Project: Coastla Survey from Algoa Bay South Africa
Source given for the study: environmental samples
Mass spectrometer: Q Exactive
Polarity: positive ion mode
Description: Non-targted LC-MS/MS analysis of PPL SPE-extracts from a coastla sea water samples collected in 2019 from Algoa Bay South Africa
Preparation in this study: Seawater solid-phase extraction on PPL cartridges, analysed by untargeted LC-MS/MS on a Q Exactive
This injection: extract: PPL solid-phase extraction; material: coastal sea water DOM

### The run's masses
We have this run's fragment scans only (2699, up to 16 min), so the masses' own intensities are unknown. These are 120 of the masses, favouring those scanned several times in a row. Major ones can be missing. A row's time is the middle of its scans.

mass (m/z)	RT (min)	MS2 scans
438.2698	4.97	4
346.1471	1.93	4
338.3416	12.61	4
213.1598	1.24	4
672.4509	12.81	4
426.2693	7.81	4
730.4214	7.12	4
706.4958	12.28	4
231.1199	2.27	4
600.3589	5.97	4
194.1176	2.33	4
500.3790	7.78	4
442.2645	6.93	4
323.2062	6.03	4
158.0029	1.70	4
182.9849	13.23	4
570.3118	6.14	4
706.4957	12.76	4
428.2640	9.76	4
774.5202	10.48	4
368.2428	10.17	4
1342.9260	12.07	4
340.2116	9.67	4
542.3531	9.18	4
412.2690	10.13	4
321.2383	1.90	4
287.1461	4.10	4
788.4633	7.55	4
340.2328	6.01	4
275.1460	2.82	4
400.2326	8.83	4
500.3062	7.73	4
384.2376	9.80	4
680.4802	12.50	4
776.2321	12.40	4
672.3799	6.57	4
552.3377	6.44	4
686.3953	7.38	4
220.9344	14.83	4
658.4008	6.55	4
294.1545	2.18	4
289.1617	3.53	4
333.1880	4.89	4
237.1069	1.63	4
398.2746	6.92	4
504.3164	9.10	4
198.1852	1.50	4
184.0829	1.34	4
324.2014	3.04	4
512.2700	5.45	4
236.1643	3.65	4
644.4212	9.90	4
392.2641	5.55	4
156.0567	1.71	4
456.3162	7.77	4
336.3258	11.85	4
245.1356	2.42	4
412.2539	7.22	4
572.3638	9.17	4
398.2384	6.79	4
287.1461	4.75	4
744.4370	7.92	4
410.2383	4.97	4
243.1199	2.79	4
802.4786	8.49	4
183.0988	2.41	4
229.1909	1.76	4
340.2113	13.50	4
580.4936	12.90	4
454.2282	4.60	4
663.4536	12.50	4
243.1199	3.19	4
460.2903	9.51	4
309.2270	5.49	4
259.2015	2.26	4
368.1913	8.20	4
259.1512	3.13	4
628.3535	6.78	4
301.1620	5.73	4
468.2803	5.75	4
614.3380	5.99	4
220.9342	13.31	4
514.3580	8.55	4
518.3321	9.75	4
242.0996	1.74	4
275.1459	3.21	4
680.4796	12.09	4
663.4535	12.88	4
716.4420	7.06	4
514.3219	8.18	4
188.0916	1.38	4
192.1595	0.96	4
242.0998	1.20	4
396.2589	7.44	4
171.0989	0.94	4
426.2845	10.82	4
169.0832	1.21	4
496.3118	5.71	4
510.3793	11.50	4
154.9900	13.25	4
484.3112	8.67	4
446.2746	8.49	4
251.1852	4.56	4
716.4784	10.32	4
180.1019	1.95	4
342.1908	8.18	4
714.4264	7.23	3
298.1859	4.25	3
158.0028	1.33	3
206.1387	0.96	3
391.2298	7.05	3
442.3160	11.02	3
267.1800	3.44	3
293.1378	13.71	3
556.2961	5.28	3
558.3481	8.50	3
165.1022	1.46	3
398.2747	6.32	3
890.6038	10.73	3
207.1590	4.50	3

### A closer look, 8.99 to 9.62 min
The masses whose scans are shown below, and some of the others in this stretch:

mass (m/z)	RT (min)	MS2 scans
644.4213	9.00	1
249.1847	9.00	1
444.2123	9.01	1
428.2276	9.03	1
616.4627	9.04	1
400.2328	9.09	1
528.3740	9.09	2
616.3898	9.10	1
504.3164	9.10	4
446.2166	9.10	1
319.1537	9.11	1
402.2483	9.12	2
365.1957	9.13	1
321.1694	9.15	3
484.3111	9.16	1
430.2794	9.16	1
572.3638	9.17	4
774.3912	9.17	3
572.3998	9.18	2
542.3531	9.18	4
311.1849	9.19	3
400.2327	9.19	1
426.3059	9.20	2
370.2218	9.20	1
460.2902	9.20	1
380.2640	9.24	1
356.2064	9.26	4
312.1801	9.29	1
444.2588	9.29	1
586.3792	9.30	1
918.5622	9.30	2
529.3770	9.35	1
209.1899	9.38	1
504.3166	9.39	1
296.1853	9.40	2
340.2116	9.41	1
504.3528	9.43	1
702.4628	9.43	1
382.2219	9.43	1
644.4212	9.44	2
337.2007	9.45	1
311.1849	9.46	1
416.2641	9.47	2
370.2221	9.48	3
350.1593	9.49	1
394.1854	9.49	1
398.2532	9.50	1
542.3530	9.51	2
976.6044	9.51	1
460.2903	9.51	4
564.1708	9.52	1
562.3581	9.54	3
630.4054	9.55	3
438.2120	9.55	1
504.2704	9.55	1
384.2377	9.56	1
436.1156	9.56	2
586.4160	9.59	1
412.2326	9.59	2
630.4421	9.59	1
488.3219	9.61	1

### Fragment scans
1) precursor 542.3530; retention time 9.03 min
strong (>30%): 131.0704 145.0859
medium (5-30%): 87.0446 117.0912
Likely formula C25H48O11 ([M+NH4]+, ion C25H52NO11+). Estimated probability 0.95.
Fragment ions: 87.0446 C4H7O2+ | 117.0912 C6H13O2+ | 131.0704 C6H11O3+ | 145.0859 C7H13O3+

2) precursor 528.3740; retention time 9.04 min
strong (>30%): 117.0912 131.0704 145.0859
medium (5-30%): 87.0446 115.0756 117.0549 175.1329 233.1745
Likely formula C25H50O10 ([M+NH4]+, ion C25H54NO10+). Estimated probability 0.82.
Fragment ions: 87.0446 C4H7O2+ | 115.0756 C6H11O2+ | 117.0549 C5H9O3+ | 117.0912 C6H13O2+ | 131.0704 C6H11O3+ | 145.0859 C7H13O3+ | 175.1329 C9H19O3+ | 233.1745 C12H25O4+

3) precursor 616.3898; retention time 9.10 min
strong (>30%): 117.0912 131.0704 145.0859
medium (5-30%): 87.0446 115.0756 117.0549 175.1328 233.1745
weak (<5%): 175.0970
Formula candidates: C28H58NO13+ 0.57. The first would be C28H54O13 as [M+NH4]+. Under C28H58NO13+: peaks explained: 233.1745 C12H25O4+, 175.1328 C9H19O3+, 175.0970 C8H15O4+, 145.0859 C7H13O3+, 131.0704 C6H11O3+, 117.0912 C6H13O2+, 117.0549 C5H9O3+, 115.0756 C6H11O2+, 87.0446 C4H7O2+.

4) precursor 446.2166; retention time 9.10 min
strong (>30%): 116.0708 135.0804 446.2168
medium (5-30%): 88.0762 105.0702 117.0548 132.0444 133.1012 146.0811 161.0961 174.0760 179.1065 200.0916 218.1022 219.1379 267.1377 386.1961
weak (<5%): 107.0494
Likely formula C24H31NO7 ([M+H]+, ion C24H32NO7+). Estimated probability 0.87.
Fragment ions: 88.0762 C4H10NO+ | 105.0702 C8H9+ | 107.0494 C7H7O+ | 116.0708 C5H10NO2+ | 117.0548 C5H9O3+ | 132.0444 C8H6NO+ | 133.1012 C10H13+ | 135.0804 C9H11O+ | 146.0811 C6H12NO3+ | 161.0961 C11H13O+ | 174.0760 C7H12NO4+ | 179.1065 C11H15O2+ | 200.0916 C9H14NO4+ | 218.1022 C9H16NO5+ | 219.1379 C14H19O2+ | 267.1377 C18H19O2+ | 386.1961 C22H28NO5+ loss of C2H4O2 | 446.2168 C24H32NO7+ (precursor)
Candidates for C24H31NO7 [M+H]+, with the chance of each: 10% COC(=O)CN(CC(=O)OC)CC(O)COc1ccc(C(C)(C)c2ccc(O)cc2)cc1 (in silico) | 90% not listed

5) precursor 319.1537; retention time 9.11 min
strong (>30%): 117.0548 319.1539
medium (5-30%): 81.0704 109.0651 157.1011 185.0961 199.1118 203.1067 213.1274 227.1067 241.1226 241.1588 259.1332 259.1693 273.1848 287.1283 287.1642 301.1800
Ion formula C18H23O5+; adduct and structure open. Estimated probability 0.98.
Fragment ions: 81.0704 C6H9+ | 109.0651 C7H9O+ | 117.0548 C5H9O3+ | 157.1011 C12H13+ | 185.0961 C13H13O+ | 199.1118 C14H15O+ | 203.1067 C13H15O2+ | 213.1274 C15H17O+ | 227.1067 C15H15O2+ loss of C3H8O3 | 241.1226 C16H17O2+ loss of C2H6O3 | 241.1588 C17H21O+ loss of CH2O4 | 259.1332 C16H19O3+ loss of C2H4O2 | 287.1283 C17H19O4+ loss of CH4O | 319.1539 C18H23O5+ (precursor)

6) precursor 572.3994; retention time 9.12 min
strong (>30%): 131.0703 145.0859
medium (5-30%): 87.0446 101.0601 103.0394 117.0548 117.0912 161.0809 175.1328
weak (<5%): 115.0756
Likely formula C27H54O11 ([M+NH4]+, ion C27H58NO11+). Estimated probability 0.98.
Fragment ions: 87.0446 C4H7O2+ | 101.0601 C5H9O2+ | 103.0394 C4H7O3+ | 115.0756 C6H11O2+ | 117.0548 C5H9O3+ | 117.0912 C6H13O2+ | 131.0703 C6H11O3+ | 145.0859 C7H13O3+ | 161.0809 C7H13O4+ | 175.1328 C9H19O3+

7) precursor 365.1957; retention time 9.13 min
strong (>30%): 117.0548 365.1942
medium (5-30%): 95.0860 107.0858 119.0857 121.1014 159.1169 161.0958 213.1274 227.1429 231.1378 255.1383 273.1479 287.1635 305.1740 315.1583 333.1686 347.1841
Formula candidates: C20H29O6+ 0.86. The first would be C20H28O6 as [M+H]+. Under C20H29O6+: assigned ions: 255.1383 C17H19O2+, 231.1378 C15H19O2+, 227.1429 C16H19O+, 213.1274 C15H17O+, 161.0958 C11H13O+, 159.1169 C12H15+, 121.1014 C9H13+, 119.0857 C9H11+, 117.0548 C5H9O3+, 107.0858 C8H11+, 95.0860 C7H11+.

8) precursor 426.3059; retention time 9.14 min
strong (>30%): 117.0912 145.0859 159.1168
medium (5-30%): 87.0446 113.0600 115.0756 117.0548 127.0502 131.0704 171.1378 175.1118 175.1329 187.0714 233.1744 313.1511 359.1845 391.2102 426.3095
Tentative composition C20H44NO8+. The call may need more than this one scan. Estimated probability 0.64.
Fragment ions: 87.0446 C4H7O2+ | 113.0600 C6H9O2+ | 115.0756 C6H11O2+ | 117.0548 C5H9O3+ | 117.0912 C6H13O2+ | 131.0704 C6H11O3+ | 145.0859 C7H13O3+ | 159.1168 C12H15+ | 171.1378 C10H19O2+ | 175.1118 C12H15O+ | 175.1329 C9H19O3+ | 233.1744 C12H25O4+ | 426.3095 C20H44NO8+ (precursor)

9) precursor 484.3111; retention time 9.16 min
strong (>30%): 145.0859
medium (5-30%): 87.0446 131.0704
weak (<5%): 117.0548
Likely formula C22H42O10 ([M+NH4]+, ion C22H46NO10+). Estimated probability 0.87.
Fragment ions: 87.0446 C4H7O2+ | 117.0548 C5H9O3+ | 131.0704 C6H11O3+ | 145.0859 C7H13O3+
Candidates for C22H42O10 [M+NH4]+, with the chance of each: 22% C=CCOCCOCCOCCOCCOCCOCCOCCOCCC(=O)OCC | 11% CCOC(=O)CCOCCOCCOCCOCCOCCOCCOC1CCCCO1 | 7% CCOC(=O)CCOCCOCCOCCOCCOCCOCCC(=O)OC(C)(C)C | 5% C=COCCOCCOCCOCCOCCOCCOCCOCCOCCOC=C | 55% not listed

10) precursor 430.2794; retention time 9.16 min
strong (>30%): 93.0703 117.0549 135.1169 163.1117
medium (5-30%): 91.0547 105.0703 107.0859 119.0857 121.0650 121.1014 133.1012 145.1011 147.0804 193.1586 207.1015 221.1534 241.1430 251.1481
Tentative composition C22H40NO7+. Estimated probability 0.72.
Fragment ions: 91.0547 C7H7+ | 93.0703 C7H9+ | 105.0703 C8H9+ | 107.0859 C8H11+ | 117.0549 C5H9O3+ | 119.0857 C9H11+ | 121.0650 C8H9O+ | 121.1014 C9H13+ | 133.1012 C10H13+ | 135.1169 C10H15+ | 145.1011 C11H13+ | 147.0804 C10H11O+ | 163.1117 C11H15O+ | 193.1586 C13H21O+ | 207.1015 C12H15O3+ | 221.1534 C14H21O2+ | 241.1430 C13H21O4+

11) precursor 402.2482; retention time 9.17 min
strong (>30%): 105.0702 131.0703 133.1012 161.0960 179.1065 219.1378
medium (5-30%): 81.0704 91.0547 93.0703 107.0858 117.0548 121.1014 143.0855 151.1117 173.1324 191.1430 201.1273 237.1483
Likely formula C20H32O7 ([M+NH4]+, ion C20H36NO7+). Estimated probability 0.97.
Fragment ions: 81.0704 C6H9+ | 91.0547 C7H7+ | 93.0703 C7H9+ | 105.0702 C8H9+ | 107.0858 C8H11+ | 117.0548 C5H9O3+ | 121.1014 C9H13+ | 131.0703 C6H11O3+ | 133.1012 C10H13+ | 143.0855 C11H11+ | 151.1117 C10H15O+ | 161.0960 C11H13O+ | 173.1324 C13H17+ | 179.1065 C11H15O2+ | 191.1430 C13H19O+ | 201.1273 C14H17O+ | 219.1378 C14H19O2+ | 237.1483 C14H21O3+

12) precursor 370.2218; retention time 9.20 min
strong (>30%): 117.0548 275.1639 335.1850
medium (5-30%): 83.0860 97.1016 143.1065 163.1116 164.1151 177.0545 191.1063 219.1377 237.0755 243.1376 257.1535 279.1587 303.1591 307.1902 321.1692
Likely formula C19H28O6 ([M+NH4]+, ion C19H32NO6+). Estimated probability 0.97.
Fragment ions: 83.0860 C6H11+ | 97.1016 C7H13+ | 117.0548 C5H9O3+ | 143.1065 C8H15O2+ | 163.1116 C11H15O+ | 177.0545 C10H9O3+ | 191.1063 C12H15O2+ | 219.1377 C14H19O2+ | 243.1376 C16H19O2+ | 257.1535 C17H21O2+ | 275.1639 C17H23O3+ | 279.1587 C16H23O4+ loss of C3H9NO2 | 303.1591 C18H23O4+ | 307.1902 C18H27O4+ loss of CH5NO2 | 321.1692 C18H25O5+ | 335.1850 C19H27O5+ loss of H2O + NH3

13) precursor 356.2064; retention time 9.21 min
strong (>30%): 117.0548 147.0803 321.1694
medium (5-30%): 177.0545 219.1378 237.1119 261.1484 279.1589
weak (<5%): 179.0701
Likely formula C18H26O6 ([M+NH4]+, ion C18H30NO6+). Estimated probability 0.97.
Fragment ions: 117.0548 C5H9O3+ | 147.0803 C10H11O+ | 177.0545 C10H9O3+ | 179.0701 C10H11O3+ | 219.1378 C14H19O2+ | 237.1119 C13H17O4+ | 261.1484 C16H21O3+ | 279.1589 C16H23O4+ loss of C2H7NO2 | 321.1694 C18H25O5+ loss of H2O + NH3

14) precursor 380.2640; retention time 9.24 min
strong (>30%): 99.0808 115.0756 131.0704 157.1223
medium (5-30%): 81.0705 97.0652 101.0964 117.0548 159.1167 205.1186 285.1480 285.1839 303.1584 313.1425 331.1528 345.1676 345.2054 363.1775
Formula candidates: C18H38NO7+ 0.76. The first would be C18H34O7 as [M+NH4]+. Under C18H38NO7+: assigned ions: 159.1167 C12H15+, 157.1223 C9H17O2+, 131.0704 C6H11O3+, 117.0548 C5H9O3+, 115.0756 C6H11O2+, 101.0964 C6H13O+, 99.0808 C6H11O+, 97.0652 C6H9O+, 81.0705 C6H9+.

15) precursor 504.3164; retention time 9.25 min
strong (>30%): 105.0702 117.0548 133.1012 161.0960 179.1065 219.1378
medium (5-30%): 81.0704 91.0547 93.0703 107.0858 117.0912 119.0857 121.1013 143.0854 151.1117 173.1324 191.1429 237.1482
Likely formula C25H42O9 ([M+NH4]+, ion C25H46NO9+). Estimated probability 0.88.
Fragment ions: 81.0704 C6H9+ | 91.0547 C7H7+ | 93.0703 C7H9+ | 105.0702 C8H9+ | 107.0858 C8H11+ | 117.0548 C5H9O3+ | 117.0912 C6H13O2+ | 119.0857 C9H11+ | 121.1013 C9H13+ | 133.1012 C10H13+ | 143.0854 C11H11+ | 151.1117 C10H15O+ | 161.0960 C11H13O+ | 173.1324 C13H17+ | 179.1065 C11H15O2+ | 191.1429 C13H19O+ | 219.1378 C14H19O2+ | 237.1482 C14H21O3+

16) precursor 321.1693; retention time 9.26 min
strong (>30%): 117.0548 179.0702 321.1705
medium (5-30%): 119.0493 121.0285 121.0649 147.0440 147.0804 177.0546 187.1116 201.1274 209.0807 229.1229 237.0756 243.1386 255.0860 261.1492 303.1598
Ion formula C18H25O5+; adduct and structure open. Estimated probability 0.97.
Fragment ions: 117.0548 C5H9O3+ | 119.0493 C8H7O+ | 121.0285 C7H5O2+ | 121.0649 C8H9O+ | 147.0440 C9H7O2+ | 147.0804 C10H11O+ | 177.0546 C10H9O3+ | 179.0702 C10H11O3+ | 187.1116 C13H15O+ | 201.1274 C14H17O+ | 209.0807 C11H13O4+ | 229.1229 C15H17O2+ loss of C3H8O3 | 237.0756 C12H13O5+ loss of C6H12 | 243.1386 C16H19O2+ loss of C2H6O3 | 261.1492 C16H21O3+ loss of C2H4O2 | 303.1598 C18H23O4+ loss of H2O | 321.1705 C18H25O5+ (precursor)

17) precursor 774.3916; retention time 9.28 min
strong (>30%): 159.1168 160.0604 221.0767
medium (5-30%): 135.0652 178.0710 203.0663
Small ions: 159.1168 C12H15+, 135.0652 C5H11O4+.

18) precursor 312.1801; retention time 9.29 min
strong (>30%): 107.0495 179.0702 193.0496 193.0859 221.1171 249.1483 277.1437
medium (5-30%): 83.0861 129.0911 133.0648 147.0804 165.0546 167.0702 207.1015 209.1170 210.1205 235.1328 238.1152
Likely formula C16H22O5 ([M+NH4]+, ion C16H26NO5+). Estimated probability 0.87.
Fragment ions: 83.0861 C6H11+ | 107.0495 C7H7O+ | 129.0911 C7H13O2+ | 133.0648 C9H9O+ | 147.0804 C10H11O+ | 165.0546 C9H9O3+ | 167.0702 C9H11O3+ | 179.0702 C10H11O3+ | 193.0859 C11H13O3+ | 207.1015 C12H15O3+ | 209.1170 C12H17O3+ | 221.1171 C13H17O3+ loss of C3H9NO2 | 235.1328 C14H19O3+ loss of C2H7NO2 | 249.1483 C15H21O3+ loss of CH5NO2 | 277.1437 C16H21O4+ loss of H2O + NH3

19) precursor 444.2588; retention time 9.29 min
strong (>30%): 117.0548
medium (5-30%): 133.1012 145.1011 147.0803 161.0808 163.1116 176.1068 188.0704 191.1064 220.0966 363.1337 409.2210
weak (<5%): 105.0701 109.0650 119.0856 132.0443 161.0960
Likely formula C22H34O8 ([M+NH4]+, ion C22H38NO8+). Estimated probability 0.95.
Fragment ions: 105.0701 C8H9+ | 109.0650 C7H9O+ | 117.0548 C5H9O3+ | 119.0856 C9H11+ | 133.1012 C10H13+ | 145.1011 C11H13+ | 147.0803 C10H11O+ | 161.0808 C7H13O4+ | 161.0960 C11H13O+ | 163.1116 C11H15O+ | 176.1068 C11H14NO+ | 188.0704 C11H10NO2+ | 191.1064 C12H15O2+ | 220.0966 C12H14NO3+

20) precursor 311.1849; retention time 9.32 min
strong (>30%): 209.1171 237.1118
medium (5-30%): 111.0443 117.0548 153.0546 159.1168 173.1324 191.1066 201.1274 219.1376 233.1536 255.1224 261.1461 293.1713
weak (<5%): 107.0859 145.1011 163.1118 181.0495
Likely formula C17H26O5 ([M+H]+, ion C17H27O5+). Estimated probability 0.79.
Fragment ions: 107.0859 C8H11+ | 111.0443 C6H7O2+ | 117.0548 C5H9O3+ | 145.1011 C11H13+ | 153.0546 C8H9O3+ | 159.1168 C12H15+ | 163.1118 C11H15O+ | 173.1324 C13H17+ | 181.0495 C9H9O4+ | 191.1066 C12H15O2+ | 201.1274 C14H17O+ | 209.1171 C12H17O3+ | 219.1376 C14H19O2+ loss of C3H8O3 | 233.1536 C15H21O2+ loss of C2H6O3 | 237.1118 C13H17O4+ loss of C4H10O | 255.1224 C13H19O5+ loss of C4H8

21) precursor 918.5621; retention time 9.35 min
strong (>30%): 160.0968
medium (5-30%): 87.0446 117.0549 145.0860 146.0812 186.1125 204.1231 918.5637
Small ions: 160.0968 C7H14NO3+, 146.0812 C6H12NO3+, 145.0860 C7H13O3+, 117.0549 C5H9O3+, 87.0446 C4H7O2+.

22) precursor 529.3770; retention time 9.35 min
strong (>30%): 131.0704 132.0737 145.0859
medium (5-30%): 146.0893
Tentative composition C25H54NO10+. The selected precursor is its M+1 isotope peak. Estimated probability 0.56.

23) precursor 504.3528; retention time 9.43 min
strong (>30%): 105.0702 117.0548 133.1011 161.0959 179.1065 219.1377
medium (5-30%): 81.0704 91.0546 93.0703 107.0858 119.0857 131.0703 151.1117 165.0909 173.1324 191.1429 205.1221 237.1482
Likely formula C26H46O8 ([M+NH4]+, ion C26H50NO8+). Estimated probability 0.72.
Fragment ions: 81.0704 C6H9+ | 91.0546 C7H7+ | 93.0703 C7H9+ | 105.0702 C8H9+ | 107.0858 C8H11+ | 117.0548 C5H9O3+ | 119.0857 C9H11+ | 131.0703 C6H11O3+ | 133.1011 C10H13+ | 151.1117 C10H15O+ | 161.0959 C11H13O+ | 165.0909 C10H13O2+ | 173.1324 C13H17+ | 179.1065 C11H15O2+ | 191.1429 C13H19O+ | 205.1221 C13H17O2+ | 219.1377 C14H19O2+ | 237.1482 C14H21O3+

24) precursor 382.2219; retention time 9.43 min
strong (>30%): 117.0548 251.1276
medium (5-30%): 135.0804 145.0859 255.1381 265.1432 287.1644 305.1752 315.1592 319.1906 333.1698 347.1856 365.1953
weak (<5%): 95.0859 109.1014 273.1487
Likely formula C20H28O6 ([M+NH4]+, ion C20H32NO6+). Estimated probability 0.86.
Fragment ions: 95.0859 C7H11+ | 109.1014 C8H13+ | 117.0548 C5H9O3+ | 135.0804 C9H11O+ | 145.0859 C7H13O3+ | 251.1276 C14H19O4+ | 255.1381 C17H19O2+ | 265.1432 C15H21O4+ | 273.1487 C17H21O3+ | 287.1644 C18H23O3+ | 305.1752 C18H25O4+ loss of C2H7NO2 | 315.1592 C19H23O4+ | 319.1906 C19H27O4+ loss of CH5NO2 | 333.1698 C19H25O5+ | 347.1856 C20H27O5+ loss of H2O + NH3

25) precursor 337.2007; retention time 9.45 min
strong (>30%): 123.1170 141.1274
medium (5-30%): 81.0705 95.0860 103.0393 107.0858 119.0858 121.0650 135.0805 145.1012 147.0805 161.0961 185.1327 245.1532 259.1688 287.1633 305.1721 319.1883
Likely formula C19H28O5 ([M+H]+, ion C19H29O5+). Estimated probability 0.86.
Fragment ions: 81.0705 C6H9+ | 95.0860 C7H11+ | 103.0393 C4H7O3+ | 107.0858 C8H11+ | 119.0858 C9H11+ | 121.0650 C8H9O+ | 123.1170 C9H15+ | 135.0805 C9H11O+ | 141.1274 C9H17O+ | 145.1012 C11H13+ | 147.0805 C10H11O+ | 161.0961 C11H13O+ | 185.1327 C14H17+ | 245.1532 C16H21O2+ loss of C3H8O3 | 259.1688 C17H23O2+ loss of C2H6O3

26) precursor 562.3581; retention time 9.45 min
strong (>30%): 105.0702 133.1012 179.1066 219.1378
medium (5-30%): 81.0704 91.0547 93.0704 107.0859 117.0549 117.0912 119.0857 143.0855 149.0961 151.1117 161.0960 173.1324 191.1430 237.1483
Likely formula C28H48O10 ([M+NH4]+, ion C28H52NO10+). Estimated probability 0.87.
Fragment ions: 81.0704 C6H9+ | 91.0547 C7H7+ | 93.0704 C7H9+ | 105.0702 C8H9+ | 107.0859 C8H11+ | 117.0549 C5H9O3+ | 117.0912 C6H13O2+ | 119.0857 C9H11+ | 133.1012 C10H13+ | 143.0855 C11H11+ | 149.0961 C10H13O+ | 151.1117 C10H15O+ | 161.0960 C11H13O+ | 173.1324 C13H17+ | 179.1066 C11H15O2+ | 191.1430 C13H19O+ | 219.1378 C14H19O2+ | 237.1483 C14H21O3+

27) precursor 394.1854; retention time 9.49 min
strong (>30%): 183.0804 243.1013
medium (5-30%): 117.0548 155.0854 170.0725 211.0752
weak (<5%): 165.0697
Likely formula C20H24O7 ([M+NH4]+, ion C20H28NO7+). Estimated probability 0.90.
Fragment ions: 117.0548 C5H9O3+ | 155.0854 C12H11+ | 165.0697 C13H9+ | 170.0725 C12H10O+• | 183.0804 C13H11O+ | 211.0752 C14H11O2+ | 243.1013 C15H15O3+

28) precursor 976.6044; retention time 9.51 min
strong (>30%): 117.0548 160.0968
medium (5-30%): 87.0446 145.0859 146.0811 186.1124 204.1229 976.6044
Small ions: 160.0968 C7H14NO3+, 146.0811 C6H12NO3+, 145.0859 C7H13O3+, 117.0548 C5H9O3+, 87.0446 C4H7O2+.

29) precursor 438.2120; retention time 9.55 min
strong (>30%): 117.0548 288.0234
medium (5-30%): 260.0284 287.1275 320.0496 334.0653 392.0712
Tentative composition C22H32NO8+. This ion alone may not settle the call. Estimated probability 0.76.
Fragment ions: 117.0548 C5H9O3+ | 287.1275 C17H19O4+

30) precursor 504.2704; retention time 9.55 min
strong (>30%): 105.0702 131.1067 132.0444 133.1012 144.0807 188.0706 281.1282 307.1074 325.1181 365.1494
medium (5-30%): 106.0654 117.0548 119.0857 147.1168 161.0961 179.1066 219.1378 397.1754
Small ions: 161.0961 C11H13O+, 147.1168 C11H15+, 144.0807 C10H10N+, 133.1012 C10H13+, 131.1067 C7H15O2+, 119.0857 C9H11+, 117.0548 C5H9O3+, 106.0654 C7H8N+, 105.0702 C8H9+.

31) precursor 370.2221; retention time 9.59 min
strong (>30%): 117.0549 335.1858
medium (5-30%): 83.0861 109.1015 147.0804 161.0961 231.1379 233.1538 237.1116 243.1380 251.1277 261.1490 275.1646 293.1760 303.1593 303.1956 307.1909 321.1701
Likely formula C19H28O6 ([M+NH4]+, ion C19H32NO6+). Estimated probability 0.98.
Fragment ions: 83.0861 C6H11+ | 109.1015 C8H13+ | 117.0549 C5H9O3+ | 147.0804 C10H11O+ | 161.0961 C11H13O+ | 233.1538 C15H21O2+ | 237.1116 C13H17O4+ | 243.1380 C16H19O2+ | 251.1277 C14H19O4+ | 261.1490 C16H21O3+ | 275.1646 C17H23O3+ | 293.1760 C17H25O4+ loss of C2H7NO2 | 303.1593 C18H23O4+ | 307.1909 C18H27O4+ loss of CH5NO2 | 321.1701 C18H25O5+ | 335.1858 C19H27O5+ loss of H2O + NH3

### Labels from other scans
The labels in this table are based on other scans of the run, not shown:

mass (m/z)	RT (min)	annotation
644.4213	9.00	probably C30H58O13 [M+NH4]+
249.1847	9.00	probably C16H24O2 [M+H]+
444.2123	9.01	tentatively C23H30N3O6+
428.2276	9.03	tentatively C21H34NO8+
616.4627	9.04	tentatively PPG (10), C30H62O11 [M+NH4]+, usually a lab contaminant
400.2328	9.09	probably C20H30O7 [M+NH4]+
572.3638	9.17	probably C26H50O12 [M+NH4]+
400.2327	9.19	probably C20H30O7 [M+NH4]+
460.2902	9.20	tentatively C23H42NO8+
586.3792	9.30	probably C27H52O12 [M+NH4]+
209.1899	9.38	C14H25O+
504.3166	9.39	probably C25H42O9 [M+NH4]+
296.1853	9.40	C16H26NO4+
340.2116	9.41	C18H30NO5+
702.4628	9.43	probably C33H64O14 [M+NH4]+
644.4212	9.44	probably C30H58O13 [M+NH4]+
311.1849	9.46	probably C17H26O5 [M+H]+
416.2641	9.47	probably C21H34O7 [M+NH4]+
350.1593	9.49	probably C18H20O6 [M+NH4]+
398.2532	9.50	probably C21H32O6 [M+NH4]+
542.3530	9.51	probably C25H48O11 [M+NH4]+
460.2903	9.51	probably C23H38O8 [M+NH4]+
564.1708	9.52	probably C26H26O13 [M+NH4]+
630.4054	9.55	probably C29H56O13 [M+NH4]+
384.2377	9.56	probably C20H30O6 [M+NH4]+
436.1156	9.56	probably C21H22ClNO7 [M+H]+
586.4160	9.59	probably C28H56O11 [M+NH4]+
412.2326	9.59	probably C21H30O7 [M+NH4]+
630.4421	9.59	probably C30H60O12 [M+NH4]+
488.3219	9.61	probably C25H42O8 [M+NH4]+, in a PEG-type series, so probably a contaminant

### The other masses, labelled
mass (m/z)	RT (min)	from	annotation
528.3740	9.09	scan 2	probably C25H50O10 [M+NH4]+
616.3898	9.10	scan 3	not assigned
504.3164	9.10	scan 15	probably C25H42O9 [M+NH4]+
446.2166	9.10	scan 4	probably C24H31NO7 [M+H]+
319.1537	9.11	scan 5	C18H23O5+
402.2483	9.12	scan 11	probably C20H32O7 [M+NH4]+
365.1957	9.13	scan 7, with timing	probably [M+H-H2O]+ of the molecule that gives 400.2327 (C20H30O7)
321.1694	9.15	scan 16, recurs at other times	C18H25O5+ (perhaps background, or a peak's tail)
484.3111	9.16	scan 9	probably C22H42O10 [M+NH4]+
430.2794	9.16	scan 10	tentatively C22H40NO7+
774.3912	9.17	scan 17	not assigned
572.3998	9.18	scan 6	probably C27H54O11 [M+NH4]+
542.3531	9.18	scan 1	probably C25H48O11 [M+NH4]+
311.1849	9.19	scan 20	probably C17H26O5 [M+H]+
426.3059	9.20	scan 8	tentatively C20H44NO8+
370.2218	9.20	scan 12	probably C19H28O6 [M+NH4]+
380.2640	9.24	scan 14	not assigned
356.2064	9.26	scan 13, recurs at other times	probably C18H26O6 [M+NH4]+ (perhaps background, or a peak's tail)
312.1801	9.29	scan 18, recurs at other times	probably C16H22O5 [M+NH4]+ (perhaps background, or a peak's tail)
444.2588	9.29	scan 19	probably C22H34O8 [M+NH4]+
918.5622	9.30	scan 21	not assigned
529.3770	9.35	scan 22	perhaps an isotope peak of C25H54NO10+
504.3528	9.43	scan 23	probably C26H46O8 [M+NH4]+
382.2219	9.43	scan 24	probably C20H28O6 [M+NH4]+
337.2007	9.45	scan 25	probably C19H28O5 [M+H]+
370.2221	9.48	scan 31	probably C19H28O6 [M+NH4]+
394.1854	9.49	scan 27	probably C20H24O7 [M+NH4]+
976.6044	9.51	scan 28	not assigned
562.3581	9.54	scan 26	probably C28H48O10 [M+NH4]+
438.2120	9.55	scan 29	tentatively C22H32NO8+
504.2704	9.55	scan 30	not assigned

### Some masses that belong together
- At 9.19 min, 2 masses probably come from one molecule, C20H30O7: 400.2327 [M+NH4]+ and 365.1957 [M+H-H2O]+.